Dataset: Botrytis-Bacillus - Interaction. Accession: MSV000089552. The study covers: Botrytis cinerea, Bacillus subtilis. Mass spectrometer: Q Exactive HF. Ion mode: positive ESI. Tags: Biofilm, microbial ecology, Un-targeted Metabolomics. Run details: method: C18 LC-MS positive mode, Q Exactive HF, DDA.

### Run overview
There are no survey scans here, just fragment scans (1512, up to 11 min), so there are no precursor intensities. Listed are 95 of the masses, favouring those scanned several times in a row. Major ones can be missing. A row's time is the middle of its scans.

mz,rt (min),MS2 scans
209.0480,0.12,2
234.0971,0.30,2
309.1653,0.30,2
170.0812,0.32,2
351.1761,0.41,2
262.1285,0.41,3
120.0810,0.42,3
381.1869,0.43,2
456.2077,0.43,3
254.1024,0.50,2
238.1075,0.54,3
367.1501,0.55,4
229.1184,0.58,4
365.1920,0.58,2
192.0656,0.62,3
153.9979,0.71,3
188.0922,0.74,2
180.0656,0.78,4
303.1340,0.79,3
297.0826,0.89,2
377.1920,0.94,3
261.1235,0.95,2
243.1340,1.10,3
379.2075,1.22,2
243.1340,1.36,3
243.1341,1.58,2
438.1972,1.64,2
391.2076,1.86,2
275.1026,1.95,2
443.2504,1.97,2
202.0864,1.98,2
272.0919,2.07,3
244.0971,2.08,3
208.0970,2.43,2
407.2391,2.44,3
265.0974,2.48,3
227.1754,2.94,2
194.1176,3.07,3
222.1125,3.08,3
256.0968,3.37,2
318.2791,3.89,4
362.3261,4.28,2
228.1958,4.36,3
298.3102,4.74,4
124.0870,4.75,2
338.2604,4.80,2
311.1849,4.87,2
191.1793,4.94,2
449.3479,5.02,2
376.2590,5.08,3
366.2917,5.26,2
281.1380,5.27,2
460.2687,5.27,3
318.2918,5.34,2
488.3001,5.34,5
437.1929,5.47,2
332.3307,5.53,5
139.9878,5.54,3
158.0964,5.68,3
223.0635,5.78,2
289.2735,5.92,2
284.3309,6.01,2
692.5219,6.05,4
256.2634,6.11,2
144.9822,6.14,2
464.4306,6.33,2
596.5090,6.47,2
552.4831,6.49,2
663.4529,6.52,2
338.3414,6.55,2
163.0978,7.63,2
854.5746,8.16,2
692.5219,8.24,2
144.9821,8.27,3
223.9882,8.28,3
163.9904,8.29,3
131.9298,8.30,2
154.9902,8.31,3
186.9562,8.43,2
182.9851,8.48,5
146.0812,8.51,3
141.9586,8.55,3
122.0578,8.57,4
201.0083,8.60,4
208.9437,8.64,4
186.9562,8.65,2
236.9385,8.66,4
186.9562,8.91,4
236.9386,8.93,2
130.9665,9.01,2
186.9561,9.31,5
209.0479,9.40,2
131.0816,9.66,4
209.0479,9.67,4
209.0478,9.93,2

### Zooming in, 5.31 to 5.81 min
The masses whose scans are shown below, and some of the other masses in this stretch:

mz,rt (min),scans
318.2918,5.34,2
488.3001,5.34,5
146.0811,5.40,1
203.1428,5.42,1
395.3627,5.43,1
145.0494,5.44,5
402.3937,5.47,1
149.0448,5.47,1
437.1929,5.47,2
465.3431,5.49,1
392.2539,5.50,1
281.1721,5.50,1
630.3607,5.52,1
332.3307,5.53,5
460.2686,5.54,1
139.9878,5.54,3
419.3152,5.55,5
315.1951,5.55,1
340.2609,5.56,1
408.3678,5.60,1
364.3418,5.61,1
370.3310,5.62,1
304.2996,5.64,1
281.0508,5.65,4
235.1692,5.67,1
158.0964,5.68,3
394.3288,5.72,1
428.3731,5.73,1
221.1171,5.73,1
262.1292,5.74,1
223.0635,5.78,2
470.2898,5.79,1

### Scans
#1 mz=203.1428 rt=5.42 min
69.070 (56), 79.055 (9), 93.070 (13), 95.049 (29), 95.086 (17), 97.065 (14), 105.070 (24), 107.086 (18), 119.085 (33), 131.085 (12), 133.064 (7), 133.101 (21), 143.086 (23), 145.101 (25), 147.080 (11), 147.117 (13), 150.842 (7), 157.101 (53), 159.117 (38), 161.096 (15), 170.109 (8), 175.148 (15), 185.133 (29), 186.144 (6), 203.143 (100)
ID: The ion is C14H19O+. Estimated probability 1.00.
Annotated peaks:
69.070 C5H9+ (loss of C9H10O)
79.055 C6H7+ (loss of C8H12O)
93.070 C7H9+ (loss of C7H10O)
95.049 C6H7O+ (loss of C8H12)
95.086 C7H11+ (loss of C7H8O)
97.065 C6H9O+ (loss of C8H10)
105.070 C8H9+ (loss of C6H10O)
107.086 C8H11+ (loss of C6H8O)
119.085 C9H11+ (loss of C5H8O)
131.085 C10H11+ (loss of C4H8O)
133.064 C9H9O+ (loss of C5H10)
133.101 C10H13+ (loss of C4H6O)
143.086 C11H11+ (loss of C3H8O)
145.101 C11H13+ (loss of C3H6O)
147.080 C10H11O+ (loss of C4H8)
147.117 C11H15+ (loss of C3H4O)
157.101 C12H13+ (loss of C2H6O)
159.117 C12H15+ (loss of C2H4O)
161.096 C11H13O+ (loss of C3H6)
170.109 C13H14+•
175.148 C13H19+ (loss of CO)
185.133 C14H17+ (loss of H2O)
203.143 precursor

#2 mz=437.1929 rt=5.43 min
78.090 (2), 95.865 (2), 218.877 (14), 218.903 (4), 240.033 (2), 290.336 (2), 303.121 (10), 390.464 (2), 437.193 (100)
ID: Tentative composition C24H30NaO6+. A better scan would help confirm this.

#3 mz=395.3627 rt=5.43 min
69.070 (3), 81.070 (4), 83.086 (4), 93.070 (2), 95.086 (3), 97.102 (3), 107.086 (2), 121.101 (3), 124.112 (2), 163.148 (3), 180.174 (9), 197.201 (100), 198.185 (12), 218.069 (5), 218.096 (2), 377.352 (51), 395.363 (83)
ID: Tentative composition C24H47N2O2+. Estimated probability 0.78.
Annotated peaks:
83.086 C6H11+
180.174 C12H22N+
197.201 C12H25N2+ (loss of C12H22O2)
198.185 C12H24NO+ (loss of C12H23NO)
377.352 C24H45N2O+ (loss of H2O)
395.363 precursor

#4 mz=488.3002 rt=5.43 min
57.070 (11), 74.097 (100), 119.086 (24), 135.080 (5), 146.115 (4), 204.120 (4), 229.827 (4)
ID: Tentative composition C28H42NO6+. A better scan would help confirm this. Estimated probability 0.70.
Annotated peaks:
57.070 C4H9+
74.097 C4H12N+
119.086 C9H11+
135.080 C9H11O+

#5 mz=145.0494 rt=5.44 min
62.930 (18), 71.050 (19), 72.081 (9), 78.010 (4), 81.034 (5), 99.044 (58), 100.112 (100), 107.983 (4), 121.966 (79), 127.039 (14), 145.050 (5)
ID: The ion is C6H9O4+. May be an in-source fragment. Much of the strong signal is not assigned to this ion.

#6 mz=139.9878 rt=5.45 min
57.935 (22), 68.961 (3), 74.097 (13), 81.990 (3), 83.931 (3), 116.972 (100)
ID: Likely inorganic or metal-containing ion. A better scan would help confirm this. Estimated probability 0.78.

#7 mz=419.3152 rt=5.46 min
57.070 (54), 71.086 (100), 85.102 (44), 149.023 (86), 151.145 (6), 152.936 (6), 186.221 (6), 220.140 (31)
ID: Ion C26H43O4+, likely [M+H]+ of C26H42O4; structure open. Estimated probability 0.96. Likely class: Benzene and substituted derivatives.
Annotated peaks:
57.070 C4H9+
71.086 C5H11+
85.102 C6H13+
149.023 C8H5O3+

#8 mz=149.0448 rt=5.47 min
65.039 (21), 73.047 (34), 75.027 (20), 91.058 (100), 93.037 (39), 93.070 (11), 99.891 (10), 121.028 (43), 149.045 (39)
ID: No annotation.

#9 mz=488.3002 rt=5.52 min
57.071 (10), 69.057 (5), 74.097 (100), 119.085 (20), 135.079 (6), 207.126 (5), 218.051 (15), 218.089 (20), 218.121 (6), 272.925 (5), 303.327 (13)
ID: Tentative composition C28H42NO6+. A better scan would help confirm this. Estimated probability 0.70.
Annotated peaks:
57.071 C4H9+
74.097 C4H12N+
119.085 C9H11+

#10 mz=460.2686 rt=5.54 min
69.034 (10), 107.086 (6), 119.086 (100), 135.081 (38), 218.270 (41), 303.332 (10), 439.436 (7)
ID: The ion is C26H38NO6+. A better scan would help confirm this. Estimated probability 0.92.
Annotated peaks:
69.034 C4H5O+
107.086 C8H11+
119.086 C9H11+
135.081 C9H11O+

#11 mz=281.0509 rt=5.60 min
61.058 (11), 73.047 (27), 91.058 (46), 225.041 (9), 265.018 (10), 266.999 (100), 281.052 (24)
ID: Likely siloxane background ion. Estimated probability 0.95.

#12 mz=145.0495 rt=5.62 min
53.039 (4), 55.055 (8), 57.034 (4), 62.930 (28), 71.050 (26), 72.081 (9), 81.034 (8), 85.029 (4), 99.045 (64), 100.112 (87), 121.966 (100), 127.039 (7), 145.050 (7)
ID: The ion is C6H9O4+. May be an in-source fragment. Much of the strong signal is not assigned to this ion.

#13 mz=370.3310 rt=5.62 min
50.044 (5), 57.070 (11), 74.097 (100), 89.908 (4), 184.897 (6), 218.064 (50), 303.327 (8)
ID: The ion is C22H44NO3+. A better scan would help confirm this. Estimated probability 0.98.
Annotated peaks:
57.070 C4H9+
74.097 C4H12N+

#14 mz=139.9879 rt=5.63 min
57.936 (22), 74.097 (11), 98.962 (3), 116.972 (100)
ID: Likely inorganic or metal-containing ion. Estimated probability 0.80.

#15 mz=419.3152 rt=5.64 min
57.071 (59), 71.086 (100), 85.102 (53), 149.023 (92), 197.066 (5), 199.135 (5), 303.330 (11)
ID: Ion C26H43O4+, likely [M+H]+ of C26H42O4; structure open. Estimated probability 0.98.
Annotated peaks:
57.071 C4H9+
71.086 C5H11+
85.102 C6H13+
149.023 C8H5O3+

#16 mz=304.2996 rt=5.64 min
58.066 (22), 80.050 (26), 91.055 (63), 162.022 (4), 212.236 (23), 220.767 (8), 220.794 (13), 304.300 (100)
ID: [M]+ of C21H38N; a weak lead is Benzododecinium, CCCCCCCCCCCC[N+](C)(C)Cc1ccccc1 or something close to it. Estimated probability 0.68.
Annotated peaks:
58.066 C3H8N+
80.050 C5H6N+
91.055 C7H7+
304.300 precursor

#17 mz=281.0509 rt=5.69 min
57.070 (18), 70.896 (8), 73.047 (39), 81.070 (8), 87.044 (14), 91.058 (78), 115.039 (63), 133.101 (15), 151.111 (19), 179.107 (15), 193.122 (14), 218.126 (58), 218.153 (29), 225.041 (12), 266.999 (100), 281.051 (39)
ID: Likely siloxane background ion. Estimated probability 0.95.

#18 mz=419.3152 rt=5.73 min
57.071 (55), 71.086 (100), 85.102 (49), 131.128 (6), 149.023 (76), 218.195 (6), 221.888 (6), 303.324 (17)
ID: Ion C26H43O4+, likely [M+H]+ of C26H42O4; structure open. Estimated probability 0.97. Likely class: Benzene and substituted derivatives.
Annotated peaks:
57.071 C4H9+
71.086 C5H11+
85.102 C6H13+
149.023 C8H5O3+

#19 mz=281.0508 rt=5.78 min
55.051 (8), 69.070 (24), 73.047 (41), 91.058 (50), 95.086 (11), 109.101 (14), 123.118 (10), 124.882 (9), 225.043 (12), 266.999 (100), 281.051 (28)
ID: Likely siloxane background ion. Estimated probability 0.95.

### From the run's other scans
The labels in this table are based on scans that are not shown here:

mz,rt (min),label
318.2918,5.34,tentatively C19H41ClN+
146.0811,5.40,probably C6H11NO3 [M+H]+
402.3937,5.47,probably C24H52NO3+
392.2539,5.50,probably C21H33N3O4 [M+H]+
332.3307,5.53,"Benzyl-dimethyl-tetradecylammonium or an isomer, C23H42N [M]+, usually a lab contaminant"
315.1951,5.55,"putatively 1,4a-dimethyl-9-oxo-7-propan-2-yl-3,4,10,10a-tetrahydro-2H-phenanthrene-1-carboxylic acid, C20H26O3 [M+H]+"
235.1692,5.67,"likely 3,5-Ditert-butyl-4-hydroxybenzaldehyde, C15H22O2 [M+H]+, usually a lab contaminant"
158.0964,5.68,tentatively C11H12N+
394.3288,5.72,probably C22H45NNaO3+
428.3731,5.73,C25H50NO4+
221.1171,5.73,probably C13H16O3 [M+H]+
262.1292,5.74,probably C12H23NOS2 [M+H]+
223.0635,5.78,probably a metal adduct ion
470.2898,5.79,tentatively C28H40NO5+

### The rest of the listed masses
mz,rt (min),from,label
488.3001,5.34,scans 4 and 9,tentatively C28H42NO6+
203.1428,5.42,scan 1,C14H19O+
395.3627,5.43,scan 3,tentatively C24H47N2O2+
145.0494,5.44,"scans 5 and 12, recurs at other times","probably C6H9O4+ (the spectrum may be mixed) (perhaps background, or a peak's tail)"
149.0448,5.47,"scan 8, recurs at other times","no label (perhaps background, or a peak's tail)"
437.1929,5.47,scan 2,tentatively C24H30NaO6+
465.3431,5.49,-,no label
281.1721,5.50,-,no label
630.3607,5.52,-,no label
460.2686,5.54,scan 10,probably C26H38NO6+
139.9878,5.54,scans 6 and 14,probably an inorganic or metal-containing ion
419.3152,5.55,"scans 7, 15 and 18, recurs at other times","probably C26H42O4 [M+H]+ (perhaps background, or a peak's tail)"
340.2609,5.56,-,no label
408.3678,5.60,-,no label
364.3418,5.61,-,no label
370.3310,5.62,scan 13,probably C22H44NO3+
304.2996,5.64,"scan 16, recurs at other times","tentatively Benzododecinium or an isomer, C21H38N [M]+, usually a lab contaminant (perhaps background, or a peak's tail)"
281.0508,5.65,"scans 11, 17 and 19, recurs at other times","probably a siloxane background ion (perhaps background, or a peak's tail)"